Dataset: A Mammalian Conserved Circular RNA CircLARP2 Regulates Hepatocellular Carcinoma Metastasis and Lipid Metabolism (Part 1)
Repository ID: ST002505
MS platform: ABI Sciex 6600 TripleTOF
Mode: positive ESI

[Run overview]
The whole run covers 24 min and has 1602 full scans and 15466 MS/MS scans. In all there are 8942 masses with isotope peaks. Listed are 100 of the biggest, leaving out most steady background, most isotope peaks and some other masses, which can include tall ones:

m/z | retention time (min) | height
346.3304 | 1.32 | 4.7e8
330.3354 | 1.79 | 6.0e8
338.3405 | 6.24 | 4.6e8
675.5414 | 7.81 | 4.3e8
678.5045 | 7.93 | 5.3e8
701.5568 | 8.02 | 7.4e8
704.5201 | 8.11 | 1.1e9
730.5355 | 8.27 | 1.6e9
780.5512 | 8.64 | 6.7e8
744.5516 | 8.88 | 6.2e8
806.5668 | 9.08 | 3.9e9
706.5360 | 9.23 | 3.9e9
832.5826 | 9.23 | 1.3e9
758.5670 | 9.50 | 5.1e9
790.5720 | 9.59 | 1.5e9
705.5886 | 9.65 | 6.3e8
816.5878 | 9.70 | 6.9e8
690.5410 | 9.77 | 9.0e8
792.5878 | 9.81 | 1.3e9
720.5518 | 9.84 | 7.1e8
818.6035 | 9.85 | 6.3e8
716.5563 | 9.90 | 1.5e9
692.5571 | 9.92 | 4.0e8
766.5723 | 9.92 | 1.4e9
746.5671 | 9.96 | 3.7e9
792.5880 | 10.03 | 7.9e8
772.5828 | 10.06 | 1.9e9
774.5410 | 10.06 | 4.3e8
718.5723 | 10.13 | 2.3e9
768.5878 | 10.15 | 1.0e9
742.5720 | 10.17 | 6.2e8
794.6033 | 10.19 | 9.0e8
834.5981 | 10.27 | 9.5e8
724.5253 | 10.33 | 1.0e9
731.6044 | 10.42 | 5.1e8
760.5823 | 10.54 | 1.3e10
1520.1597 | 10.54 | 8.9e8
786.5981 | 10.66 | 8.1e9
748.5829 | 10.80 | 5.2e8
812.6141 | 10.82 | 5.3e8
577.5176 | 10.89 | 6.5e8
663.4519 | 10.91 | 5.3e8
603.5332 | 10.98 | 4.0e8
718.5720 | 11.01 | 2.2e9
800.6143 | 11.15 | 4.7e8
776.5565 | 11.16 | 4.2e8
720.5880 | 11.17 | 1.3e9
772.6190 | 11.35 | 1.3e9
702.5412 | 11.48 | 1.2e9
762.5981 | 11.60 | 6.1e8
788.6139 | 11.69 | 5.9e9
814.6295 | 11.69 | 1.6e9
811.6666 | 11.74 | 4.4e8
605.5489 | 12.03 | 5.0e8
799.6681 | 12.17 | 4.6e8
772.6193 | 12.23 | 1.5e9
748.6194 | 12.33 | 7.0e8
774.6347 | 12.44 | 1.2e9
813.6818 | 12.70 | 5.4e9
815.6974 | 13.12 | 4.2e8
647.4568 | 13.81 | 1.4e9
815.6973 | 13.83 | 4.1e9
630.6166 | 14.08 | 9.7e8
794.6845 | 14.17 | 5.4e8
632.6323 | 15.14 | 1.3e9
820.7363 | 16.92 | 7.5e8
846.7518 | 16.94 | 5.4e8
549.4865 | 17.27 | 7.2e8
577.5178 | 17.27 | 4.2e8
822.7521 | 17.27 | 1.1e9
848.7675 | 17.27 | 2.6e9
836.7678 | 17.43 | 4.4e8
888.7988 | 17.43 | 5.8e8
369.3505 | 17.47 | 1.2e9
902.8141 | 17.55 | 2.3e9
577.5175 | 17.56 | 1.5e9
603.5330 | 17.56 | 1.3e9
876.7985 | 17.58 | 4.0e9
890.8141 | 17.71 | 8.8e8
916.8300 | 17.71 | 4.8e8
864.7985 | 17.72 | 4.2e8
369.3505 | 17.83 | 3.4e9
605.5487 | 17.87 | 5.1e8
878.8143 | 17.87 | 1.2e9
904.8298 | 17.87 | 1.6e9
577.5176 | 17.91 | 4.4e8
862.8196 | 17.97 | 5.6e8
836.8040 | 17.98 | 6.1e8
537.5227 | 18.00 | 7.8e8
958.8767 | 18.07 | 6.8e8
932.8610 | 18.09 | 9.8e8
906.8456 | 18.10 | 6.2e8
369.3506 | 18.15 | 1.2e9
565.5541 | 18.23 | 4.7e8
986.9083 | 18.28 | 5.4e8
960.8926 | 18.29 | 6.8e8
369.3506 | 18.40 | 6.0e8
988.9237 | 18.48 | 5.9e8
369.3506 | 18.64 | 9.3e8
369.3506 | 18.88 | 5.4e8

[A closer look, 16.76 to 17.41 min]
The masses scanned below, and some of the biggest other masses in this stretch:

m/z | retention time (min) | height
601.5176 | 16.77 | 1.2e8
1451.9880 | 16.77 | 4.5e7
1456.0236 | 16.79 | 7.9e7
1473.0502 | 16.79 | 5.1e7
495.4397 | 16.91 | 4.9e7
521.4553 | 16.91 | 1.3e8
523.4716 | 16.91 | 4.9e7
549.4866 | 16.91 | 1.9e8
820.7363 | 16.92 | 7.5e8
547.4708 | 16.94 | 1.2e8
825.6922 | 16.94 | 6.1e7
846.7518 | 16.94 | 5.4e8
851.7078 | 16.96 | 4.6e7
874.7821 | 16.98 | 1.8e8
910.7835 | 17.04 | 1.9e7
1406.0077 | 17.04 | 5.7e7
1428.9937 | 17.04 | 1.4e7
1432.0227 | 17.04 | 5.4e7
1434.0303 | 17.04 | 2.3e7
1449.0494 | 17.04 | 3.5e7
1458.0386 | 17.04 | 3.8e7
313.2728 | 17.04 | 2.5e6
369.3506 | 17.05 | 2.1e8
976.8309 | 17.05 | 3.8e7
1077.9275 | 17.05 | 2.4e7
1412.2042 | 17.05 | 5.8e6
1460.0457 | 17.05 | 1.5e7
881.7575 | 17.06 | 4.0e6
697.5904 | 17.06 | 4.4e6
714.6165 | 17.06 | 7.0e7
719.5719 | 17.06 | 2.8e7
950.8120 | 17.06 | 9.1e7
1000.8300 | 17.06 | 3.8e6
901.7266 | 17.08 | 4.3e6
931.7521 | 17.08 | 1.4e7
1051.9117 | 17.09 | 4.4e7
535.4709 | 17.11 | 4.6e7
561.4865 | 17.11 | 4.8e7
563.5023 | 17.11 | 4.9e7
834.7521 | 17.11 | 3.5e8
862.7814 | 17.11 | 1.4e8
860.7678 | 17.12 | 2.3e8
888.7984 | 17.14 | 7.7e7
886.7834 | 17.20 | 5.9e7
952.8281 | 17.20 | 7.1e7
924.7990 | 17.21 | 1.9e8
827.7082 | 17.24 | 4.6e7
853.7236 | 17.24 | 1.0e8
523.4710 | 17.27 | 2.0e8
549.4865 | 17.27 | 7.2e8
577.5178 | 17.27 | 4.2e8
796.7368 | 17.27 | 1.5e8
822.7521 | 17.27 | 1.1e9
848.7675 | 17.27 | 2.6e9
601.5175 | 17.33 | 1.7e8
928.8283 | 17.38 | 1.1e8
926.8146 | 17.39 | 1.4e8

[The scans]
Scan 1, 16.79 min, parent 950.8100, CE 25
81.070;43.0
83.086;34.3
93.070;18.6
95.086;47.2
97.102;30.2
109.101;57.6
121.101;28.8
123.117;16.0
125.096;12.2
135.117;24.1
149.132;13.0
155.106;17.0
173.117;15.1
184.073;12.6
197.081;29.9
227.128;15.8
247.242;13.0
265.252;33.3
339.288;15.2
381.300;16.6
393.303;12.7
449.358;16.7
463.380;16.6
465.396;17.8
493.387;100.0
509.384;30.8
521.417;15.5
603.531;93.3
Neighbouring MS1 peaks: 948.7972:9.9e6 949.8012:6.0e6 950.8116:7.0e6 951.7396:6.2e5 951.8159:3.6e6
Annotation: By mass alone: 173.117 C9H17O3+, 135.117 C10H15+, 125.096 C8H13O+, 123.117 C9H15+, 121.101 C9H13+, 109.101 C8H13+, 97.102 C7H13+, 95.086 C7H11+, 93.070 C7H9+, 83.086 C6H11+, 81.070 C6H9+. No confident formula. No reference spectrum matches.

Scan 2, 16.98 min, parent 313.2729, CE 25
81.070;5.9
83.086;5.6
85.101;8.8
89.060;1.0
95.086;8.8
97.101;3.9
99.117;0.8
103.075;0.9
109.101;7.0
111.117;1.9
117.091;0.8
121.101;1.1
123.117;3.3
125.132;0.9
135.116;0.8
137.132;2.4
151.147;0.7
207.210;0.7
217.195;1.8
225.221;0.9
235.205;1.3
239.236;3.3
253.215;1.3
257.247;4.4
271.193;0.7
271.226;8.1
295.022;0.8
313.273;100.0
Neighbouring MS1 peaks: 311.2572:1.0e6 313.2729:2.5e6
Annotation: Composition C19H37O3+; not identified further. Possibly formed in the source.
Fragment ions:
313.273 C19H37O3+ (precursor)
271.226 C16H31O3+ loss of C3H6
235.205 C16H27O+
225.221 C15H29O+ loss of C4H8O2
217.195 C16H25+
207.210 C15H27+
137.132 C10H17+
135.116 C10H15+
125.132 C9H17+
123.117 C9H15+
121.101 C9H13+
117.091 C6H13O2+
111.117 C8H15+
109.101 C8H13+
103.075 C5H11O2+
99.117 C7H15+
97.101 C7H13+
95.086 C7H11+
85.101 C6H13+
83.086 C6H11+
81.070 C6H9+

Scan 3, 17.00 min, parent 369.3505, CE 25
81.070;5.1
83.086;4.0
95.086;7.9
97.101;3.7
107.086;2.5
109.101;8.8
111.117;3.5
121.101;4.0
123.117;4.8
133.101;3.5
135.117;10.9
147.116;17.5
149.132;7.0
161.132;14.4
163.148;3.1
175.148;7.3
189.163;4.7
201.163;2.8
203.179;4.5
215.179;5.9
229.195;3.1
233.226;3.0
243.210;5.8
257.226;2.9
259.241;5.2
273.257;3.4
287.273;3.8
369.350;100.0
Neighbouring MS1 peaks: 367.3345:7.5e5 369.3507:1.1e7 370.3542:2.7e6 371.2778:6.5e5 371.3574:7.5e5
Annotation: Composition C27H45+; not identified further. Likely class: Steroids and steroid derivatives.
Fragment ions:
369.350 C27H45+ (precursor)
287.273 C21H35+ loss of C6H10
257.226 C19H29+
243.210 C18H27+
233.226 C17H29+
229.195 C17H25+
215.179 C16H23+
203.179 C15H23+
201.163 C15H21+
189.163 C14H21+
175.148 C13H19+
163.148 C12H19+
161.132 C12H17+
149.132 C11H17+
147.116 C11H15+
135.117 C10H15+
133.101 C10H13+
123.117 C9H15+
121.101 C9H13+
111.117 C8H15+
109.101 C8H13+
107.086 C8H11+
97.101 C7H13+
95.086 C7H11+
83.086 C6H11+
81.070 C6H9+

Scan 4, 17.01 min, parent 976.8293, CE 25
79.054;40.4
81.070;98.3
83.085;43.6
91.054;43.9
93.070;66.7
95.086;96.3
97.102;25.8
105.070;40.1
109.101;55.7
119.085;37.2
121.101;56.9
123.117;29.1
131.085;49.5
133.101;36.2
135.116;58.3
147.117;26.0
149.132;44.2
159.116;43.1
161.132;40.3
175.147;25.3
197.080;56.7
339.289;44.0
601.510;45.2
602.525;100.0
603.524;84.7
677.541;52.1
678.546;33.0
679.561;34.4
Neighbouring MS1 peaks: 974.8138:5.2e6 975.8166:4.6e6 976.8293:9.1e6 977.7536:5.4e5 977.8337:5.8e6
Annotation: Composition C63H110NO6+; not identified further. Likely class: Glycerolipids.
Fragment ions:
678.546 C44H72NO4+
603.524 C38H69NO4+•
602.525 C39H70O4+•
339.289 C21H39O3+
197.080 C10H13O4+
161.132 C12H17+
159.116 C12H15+
149.132 C11H17+
147.117 C11H15+
135.116 C10H15+
133.101 C10H13+
131.085 C10H11+
123.117 C9H15+
121.101 C9H13+
119.085 C9H11+
109.101 C8H13+
105.070 C8H9+
97.102 C7H13+
95.086 C7H11+
93.070 C7H9+
91.054 C7H7+
83.085 C6H11+
81.070 C6H9+
79.054 C6H7+

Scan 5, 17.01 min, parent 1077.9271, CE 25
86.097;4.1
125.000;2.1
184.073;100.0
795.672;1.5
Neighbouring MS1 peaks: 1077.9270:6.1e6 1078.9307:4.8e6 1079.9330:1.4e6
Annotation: Best ion formula, uncertain: C65H126N2O7P+.
Fragment ions:
184.073 C5H15NO4P+
86.097 C5H12N+

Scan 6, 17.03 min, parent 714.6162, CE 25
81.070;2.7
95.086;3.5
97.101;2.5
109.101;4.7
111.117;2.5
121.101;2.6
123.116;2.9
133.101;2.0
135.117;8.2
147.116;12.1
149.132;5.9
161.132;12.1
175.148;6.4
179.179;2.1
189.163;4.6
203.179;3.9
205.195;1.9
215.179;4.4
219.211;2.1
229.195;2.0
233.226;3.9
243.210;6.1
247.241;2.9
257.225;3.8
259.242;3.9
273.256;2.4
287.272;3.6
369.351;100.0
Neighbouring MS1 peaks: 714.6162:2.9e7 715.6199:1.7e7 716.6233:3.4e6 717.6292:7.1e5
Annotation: Lipid: CE 22:6 (C49H76O2, [M+NH4]+).
Fragment ions:
369.351 C27H45+
243.210 C18H27+
215.179 C16H23+
189.163 C14H21+
175.148 C13H19+
161.132 C12H17+
149.132 C11H17+
147.116 C11H15+
135.117 C10H15+
109.101 C8H13+

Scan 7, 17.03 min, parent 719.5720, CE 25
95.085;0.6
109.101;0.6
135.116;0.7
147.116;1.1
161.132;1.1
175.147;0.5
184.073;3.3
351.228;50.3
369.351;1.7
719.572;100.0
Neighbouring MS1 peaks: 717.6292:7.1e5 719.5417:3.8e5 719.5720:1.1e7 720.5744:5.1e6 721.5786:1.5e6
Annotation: Comes out with scan 6, and together they fit one molecule, C49H76O2, as [M+NH4]+ there and [M+Na]+ here. Probably CE 22:6, C49H76O2, as [M+Na]+.
Fragment ions:
719.572 C49H76NaO2+ (precursor)
351.228 C22H32NaO2+

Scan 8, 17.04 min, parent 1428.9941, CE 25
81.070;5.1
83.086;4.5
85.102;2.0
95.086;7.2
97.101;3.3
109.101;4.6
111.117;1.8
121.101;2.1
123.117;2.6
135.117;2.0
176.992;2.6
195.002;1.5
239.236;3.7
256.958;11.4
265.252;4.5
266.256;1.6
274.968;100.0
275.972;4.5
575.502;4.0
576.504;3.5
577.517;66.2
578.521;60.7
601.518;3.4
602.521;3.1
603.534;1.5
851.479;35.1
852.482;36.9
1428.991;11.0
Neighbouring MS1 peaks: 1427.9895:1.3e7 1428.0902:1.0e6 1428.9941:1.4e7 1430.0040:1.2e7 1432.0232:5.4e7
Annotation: By mass alone: 95.086 C7H11+, 81.070 C6H9+. No confident formula. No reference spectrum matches.

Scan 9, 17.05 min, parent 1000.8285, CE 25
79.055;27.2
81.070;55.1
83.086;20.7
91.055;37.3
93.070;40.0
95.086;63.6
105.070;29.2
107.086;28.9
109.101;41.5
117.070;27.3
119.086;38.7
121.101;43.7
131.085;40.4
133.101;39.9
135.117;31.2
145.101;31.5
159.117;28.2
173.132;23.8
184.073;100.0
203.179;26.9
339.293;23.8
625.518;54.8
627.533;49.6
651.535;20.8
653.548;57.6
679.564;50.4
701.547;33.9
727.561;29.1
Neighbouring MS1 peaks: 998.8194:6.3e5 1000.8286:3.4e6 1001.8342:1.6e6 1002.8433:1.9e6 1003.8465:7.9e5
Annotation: By mass alone: 159.117 C12H15+, 145.101 C11H13+, 135.117 C10H15+, 133.101 C10H13+, 131.085 C10H11+, 121.101 C9H13+, 119.086 C9H11+, 117.070 C9H9+, 109.101 C8H13+, 107.086 C8H11+, 105.070 C8H9+, 95.086 C7H11+, 93.070 C7H9+, 91.055 C7H7+, 83.086 C6H11+, 81.070 C6H9+, 79.055 C6H7+. No confident formula. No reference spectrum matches.

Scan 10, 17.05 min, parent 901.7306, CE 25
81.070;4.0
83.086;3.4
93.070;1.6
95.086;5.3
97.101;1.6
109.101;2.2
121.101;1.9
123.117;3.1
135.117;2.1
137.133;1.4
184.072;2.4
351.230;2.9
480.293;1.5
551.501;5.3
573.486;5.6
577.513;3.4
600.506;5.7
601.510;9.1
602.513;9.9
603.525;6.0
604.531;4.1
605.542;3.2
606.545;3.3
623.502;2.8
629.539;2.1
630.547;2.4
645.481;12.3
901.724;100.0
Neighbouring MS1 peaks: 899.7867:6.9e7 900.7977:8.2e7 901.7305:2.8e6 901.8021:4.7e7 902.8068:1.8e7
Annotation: By mass alone: 137.133 C10H17+, 135.117 C10H15+, 123.117 C9H15+, 121.101 C9H13+, 109.101 C8H13+, 97.101 C7H13+, 95.086 C7H11+, 93.070 C7H9+, 83.086 C6H11+, 81.070 C6H9+. No confident formula. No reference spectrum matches. The spectrum may be mixed.

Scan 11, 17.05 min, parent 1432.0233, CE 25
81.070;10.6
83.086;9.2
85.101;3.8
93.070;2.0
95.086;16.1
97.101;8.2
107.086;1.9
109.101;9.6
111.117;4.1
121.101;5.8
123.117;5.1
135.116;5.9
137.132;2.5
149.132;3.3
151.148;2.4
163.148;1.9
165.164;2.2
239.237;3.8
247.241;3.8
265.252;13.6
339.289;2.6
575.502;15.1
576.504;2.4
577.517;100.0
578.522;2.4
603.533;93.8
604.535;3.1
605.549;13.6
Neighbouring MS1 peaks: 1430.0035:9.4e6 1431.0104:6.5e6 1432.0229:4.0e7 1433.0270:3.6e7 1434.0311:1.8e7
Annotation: Composition C79H149O17P2+; not identified further. Much of the strong signal is not assigned to this ion.

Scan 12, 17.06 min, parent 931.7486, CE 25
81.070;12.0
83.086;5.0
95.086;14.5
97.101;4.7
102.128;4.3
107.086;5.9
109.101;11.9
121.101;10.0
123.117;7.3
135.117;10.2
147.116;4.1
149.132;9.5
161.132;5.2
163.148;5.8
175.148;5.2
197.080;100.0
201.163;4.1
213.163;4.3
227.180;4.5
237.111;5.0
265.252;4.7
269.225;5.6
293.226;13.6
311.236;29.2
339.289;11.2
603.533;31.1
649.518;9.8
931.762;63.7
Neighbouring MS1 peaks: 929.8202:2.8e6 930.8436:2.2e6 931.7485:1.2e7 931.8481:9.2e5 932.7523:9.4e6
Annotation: By mass alone: 163.148 C12H19+, 161.132 C12H17+, 149.132 C11H17+, 135.117 C10H15+, 123.117 C9H15+, 121.101 C9H13+, 109.101 C8H13+, 107.086 C8H11+, 95.086 C7H11+, 83.086 C6H11+, 81.070 C6H9+. No confident formula. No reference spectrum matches.

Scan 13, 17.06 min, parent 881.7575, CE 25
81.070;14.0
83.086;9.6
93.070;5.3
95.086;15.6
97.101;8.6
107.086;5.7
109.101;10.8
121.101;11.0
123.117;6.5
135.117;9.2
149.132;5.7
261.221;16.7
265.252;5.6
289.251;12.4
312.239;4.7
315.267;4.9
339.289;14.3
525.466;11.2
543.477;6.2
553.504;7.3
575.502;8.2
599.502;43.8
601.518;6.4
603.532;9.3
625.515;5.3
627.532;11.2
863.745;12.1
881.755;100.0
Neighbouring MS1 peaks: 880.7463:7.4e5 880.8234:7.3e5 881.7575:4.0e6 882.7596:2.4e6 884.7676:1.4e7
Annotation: Ion C57H101O6+, likely [M+H]+ of C57H100O6; structure open. Likely class: Glycerolipids.
Fragment ions:
881.755 C57H101O6+ (precursor)
601.518 C39H69O4+
599.502 C39H67O4+
575.502 C37H67O4+
543.477 C36H63O3+
525.466 C36H61O2+
339.289 C21H39O3+
265.252 C18H33O+
261.221 C18H29O+
149.132 C11H17+
135.117 C10H15+
123.117 C9H15+
121.101 C9H13+
109.101 C8H13+
107.086 C8H11+
97.101 C7H13+
95.086 C7H11+
93.070 C7H9+
83.086 C6H11+
81.070 C6H9+

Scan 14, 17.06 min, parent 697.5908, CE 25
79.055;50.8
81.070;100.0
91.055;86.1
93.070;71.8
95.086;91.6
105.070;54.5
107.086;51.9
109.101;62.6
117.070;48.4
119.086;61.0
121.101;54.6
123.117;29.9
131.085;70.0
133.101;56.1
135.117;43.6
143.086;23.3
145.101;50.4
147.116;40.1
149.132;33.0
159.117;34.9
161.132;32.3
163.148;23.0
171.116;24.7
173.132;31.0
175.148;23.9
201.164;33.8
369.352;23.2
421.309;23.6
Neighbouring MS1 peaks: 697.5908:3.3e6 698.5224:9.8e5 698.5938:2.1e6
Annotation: Candidate ion formulas, none certain: C49H77O2+ 0.81. Top candidate: [M+H]+ of C49H76O2. If C49H77O2+: assigned ions: 421.309 C29H41O2+, 369.352 C27H45+, 201.164 C15H21+, 175.148 C13H19+, 173.132 C13H17+, 171.116 C13H15+, 163.148 C12H19+, 161.132 C12H17+, 159.117 C12H15+, 149.132 C11H17+, 147.116 C11H15+, 145.101 C11H13+, 143.086 C11H11+, 135.117 C10H15+, 133.101 C10H13+, 131.085 C10H11+, 123.117 C9H15+, 121.101 C9H13+, 119.086 C9H11+, 117.070 C9H9+, 109.101 C8H13+, 107.086 C8H11+, 105.070 C8H9+, 95.086 C7H11+, 93.070 C7H9+, 91.055 C7H7+, 81.070 C6H9+, 79.055 C6H7+. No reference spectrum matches.

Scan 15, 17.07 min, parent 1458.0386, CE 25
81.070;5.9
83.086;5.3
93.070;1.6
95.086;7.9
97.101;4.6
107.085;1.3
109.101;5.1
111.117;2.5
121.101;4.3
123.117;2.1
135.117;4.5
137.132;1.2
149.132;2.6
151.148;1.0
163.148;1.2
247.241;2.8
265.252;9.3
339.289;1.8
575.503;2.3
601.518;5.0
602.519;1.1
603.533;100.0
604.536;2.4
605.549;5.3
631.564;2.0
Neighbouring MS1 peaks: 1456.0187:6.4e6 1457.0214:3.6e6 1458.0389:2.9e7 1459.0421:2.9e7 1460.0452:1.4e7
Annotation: Composition C81H151O17P2+; not identified further. Much of the strong signal is not assigned to this ion.

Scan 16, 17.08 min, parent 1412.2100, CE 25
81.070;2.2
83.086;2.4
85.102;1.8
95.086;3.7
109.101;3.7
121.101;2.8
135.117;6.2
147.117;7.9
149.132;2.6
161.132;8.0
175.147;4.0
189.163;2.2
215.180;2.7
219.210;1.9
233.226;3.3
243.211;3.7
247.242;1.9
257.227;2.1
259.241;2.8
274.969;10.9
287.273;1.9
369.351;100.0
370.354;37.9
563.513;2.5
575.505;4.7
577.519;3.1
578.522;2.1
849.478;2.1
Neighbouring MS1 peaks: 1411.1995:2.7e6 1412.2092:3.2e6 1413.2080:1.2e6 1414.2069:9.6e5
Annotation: By mass alone: 161.132 C12H17+, 147.117 C11H15+, 135.117 C10H15+. No confident formula. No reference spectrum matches.

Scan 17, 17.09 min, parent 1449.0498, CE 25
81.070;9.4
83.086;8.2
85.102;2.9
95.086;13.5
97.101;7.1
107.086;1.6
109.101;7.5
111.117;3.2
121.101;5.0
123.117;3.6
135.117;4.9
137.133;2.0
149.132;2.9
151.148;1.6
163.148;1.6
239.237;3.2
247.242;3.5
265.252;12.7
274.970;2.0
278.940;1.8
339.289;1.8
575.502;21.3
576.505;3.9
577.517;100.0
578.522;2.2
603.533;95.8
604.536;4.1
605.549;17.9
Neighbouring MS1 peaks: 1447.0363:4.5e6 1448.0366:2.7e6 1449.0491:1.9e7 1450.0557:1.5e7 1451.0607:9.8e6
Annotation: Composition C79H152NO17P2+; not identified further. Much of the strong signal is not assigned to this ion.

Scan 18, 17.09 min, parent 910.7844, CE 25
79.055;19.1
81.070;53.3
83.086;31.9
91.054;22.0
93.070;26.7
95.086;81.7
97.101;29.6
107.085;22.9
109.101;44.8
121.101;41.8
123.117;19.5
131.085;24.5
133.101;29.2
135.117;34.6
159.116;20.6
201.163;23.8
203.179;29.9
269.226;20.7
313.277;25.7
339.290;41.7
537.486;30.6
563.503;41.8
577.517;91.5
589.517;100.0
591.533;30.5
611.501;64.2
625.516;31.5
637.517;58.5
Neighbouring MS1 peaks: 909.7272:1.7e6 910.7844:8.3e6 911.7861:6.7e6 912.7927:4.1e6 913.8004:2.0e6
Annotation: Composition C58H104NO6+; not identified further. Likely class: Glycerolipids.
Fragment ions:
637.517 C42H69O4+
563.503 C36H67O4+
339.290 C21H39O3+
313.277 C22H35N+•
269.226 C20H29+
203.179 C15H23+
201.163 C15H21+
159.116 C12H15+
135.117 C10H15+
133.101 C10H13+
131.085 C10H11+
123.117 C9H15+
121.101 C9H13+
109.101 C8H13+
107.085 C8H11+
97.101 C7H13+
95.086 C7H11+
93.070 C7H9+
91.054 C7H7+
83.086 C6H11+
81.070 C6H9+
79.055 C6H7+

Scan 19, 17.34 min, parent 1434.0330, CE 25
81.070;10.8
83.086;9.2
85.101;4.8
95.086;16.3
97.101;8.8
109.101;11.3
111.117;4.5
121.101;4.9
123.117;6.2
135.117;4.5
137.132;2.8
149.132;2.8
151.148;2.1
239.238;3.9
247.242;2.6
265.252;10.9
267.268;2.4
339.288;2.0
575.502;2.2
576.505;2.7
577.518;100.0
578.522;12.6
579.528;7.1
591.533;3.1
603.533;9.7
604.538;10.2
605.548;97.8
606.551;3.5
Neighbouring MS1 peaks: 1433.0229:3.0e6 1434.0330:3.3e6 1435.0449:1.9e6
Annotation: Best ion formula, uncertain: C79H149O17P2+. The selected precursor is its M+2 isotope peak.

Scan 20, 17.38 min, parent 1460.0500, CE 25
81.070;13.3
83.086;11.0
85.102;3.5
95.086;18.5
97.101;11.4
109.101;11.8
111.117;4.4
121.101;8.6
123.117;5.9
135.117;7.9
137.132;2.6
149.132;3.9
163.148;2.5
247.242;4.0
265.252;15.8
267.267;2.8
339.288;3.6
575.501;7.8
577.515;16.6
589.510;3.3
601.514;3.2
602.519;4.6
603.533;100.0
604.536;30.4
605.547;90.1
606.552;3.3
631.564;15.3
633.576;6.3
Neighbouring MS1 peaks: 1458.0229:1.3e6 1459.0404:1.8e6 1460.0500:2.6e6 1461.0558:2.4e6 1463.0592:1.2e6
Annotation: Best ion formula, uncertain: C81H151O17P2+. The selected precursor is its M+2 isotope peak.

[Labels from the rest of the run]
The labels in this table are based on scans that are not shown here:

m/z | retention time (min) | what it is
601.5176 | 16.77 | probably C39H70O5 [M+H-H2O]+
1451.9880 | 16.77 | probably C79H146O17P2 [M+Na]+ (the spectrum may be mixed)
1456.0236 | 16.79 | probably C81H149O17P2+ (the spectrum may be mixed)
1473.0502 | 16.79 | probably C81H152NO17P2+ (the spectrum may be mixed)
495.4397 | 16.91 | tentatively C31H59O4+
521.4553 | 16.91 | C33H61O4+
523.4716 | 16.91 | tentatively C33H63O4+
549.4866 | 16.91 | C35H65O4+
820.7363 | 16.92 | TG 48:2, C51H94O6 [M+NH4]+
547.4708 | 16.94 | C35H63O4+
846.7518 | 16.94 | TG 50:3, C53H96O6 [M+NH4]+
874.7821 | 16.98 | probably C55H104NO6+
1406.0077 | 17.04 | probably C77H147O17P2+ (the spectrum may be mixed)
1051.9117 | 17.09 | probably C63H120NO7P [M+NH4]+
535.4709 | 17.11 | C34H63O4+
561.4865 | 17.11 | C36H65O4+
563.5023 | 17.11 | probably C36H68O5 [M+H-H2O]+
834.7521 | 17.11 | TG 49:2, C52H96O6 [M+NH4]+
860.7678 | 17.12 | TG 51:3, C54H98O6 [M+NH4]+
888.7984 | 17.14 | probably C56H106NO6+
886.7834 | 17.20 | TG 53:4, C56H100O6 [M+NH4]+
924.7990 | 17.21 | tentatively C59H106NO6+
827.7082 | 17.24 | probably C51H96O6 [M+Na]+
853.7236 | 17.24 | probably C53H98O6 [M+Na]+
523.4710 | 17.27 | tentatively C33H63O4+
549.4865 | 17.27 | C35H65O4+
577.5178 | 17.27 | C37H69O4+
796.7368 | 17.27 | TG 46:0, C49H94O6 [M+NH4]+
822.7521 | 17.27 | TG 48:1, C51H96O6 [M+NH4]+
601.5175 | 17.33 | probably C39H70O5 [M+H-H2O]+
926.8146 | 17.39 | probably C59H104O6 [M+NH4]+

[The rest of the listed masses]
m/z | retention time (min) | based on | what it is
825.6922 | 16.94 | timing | probably [M+Na]+ of the molecule that gives 820.7363 (TG 48:2)
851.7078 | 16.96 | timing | probably [M+Na]+ of the molecule that gives 846.7518 (TG 50:3)
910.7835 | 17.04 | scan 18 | C58H104NO6+
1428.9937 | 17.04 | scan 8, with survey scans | probably an isotope peak of 1427.9896
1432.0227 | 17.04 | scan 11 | probably C79H149O17P2+ (the spectrum may be mixed)
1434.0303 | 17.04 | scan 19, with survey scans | probably an isotope peak of 1432.0227
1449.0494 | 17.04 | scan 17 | probably C79H152NO17P2+ (the spectrum may be mixed)
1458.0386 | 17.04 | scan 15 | probably C81H151O17P2+ (the spectrum may be mixed)
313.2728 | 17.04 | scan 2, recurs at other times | C19H37O3+ (perhaps background, or a peak's tail)
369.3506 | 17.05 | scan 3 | C27H45+
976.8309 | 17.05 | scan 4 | C63H110NO6+
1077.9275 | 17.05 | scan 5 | tentatively C65H126N2O7P+
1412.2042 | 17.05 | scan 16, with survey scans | probably an isotope peak of 1411.2009
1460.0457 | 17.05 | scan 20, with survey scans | probably an isotope peak of 1458.0386
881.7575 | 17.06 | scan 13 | probably C57H100O6 [M+H]+
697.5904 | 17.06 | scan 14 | unknown
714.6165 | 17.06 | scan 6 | CE 22:6, C49H76O2 [M+NH4]+
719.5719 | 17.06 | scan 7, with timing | probably [M+Na]+ of the molecule that gives 714.6165 (CE 22:6)
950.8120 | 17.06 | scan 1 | unknown
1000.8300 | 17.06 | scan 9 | unknown
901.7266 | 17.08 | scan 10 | unknown
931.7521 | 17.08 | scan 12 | unknown
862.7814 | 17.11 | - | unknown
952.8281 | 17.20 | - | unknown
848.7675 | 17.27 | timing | probably [M+NH4]+ of the molecule that gives 853.7236 (C53H98O6)
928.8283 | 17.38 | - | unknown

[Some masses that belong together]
- At 16.92 min, 2 masses probably come from one molecule, TG 48:2 (C51H94O6): 820.7363 [M+NH4]+ and 825.6922 [M+Na]+.
- At 16.94 min, 2 masses probably come from one molecule, TG 50:3 (C53H96O6): 846.7518 [M+NH4]+ and 851.7078 [M+Na]+.
- At 17.06 min, 2 masses probably come from one molecule, CE 22:6 (C49H76O2): 714.6165 [M+NH4]+ and 719.5719 [M+Na]+.
- At 17.24 min, 2 masses probably come from one molecule, C53H98O6: 853.7236 [M+Na]+ and 848.7675 [M+NH4]+.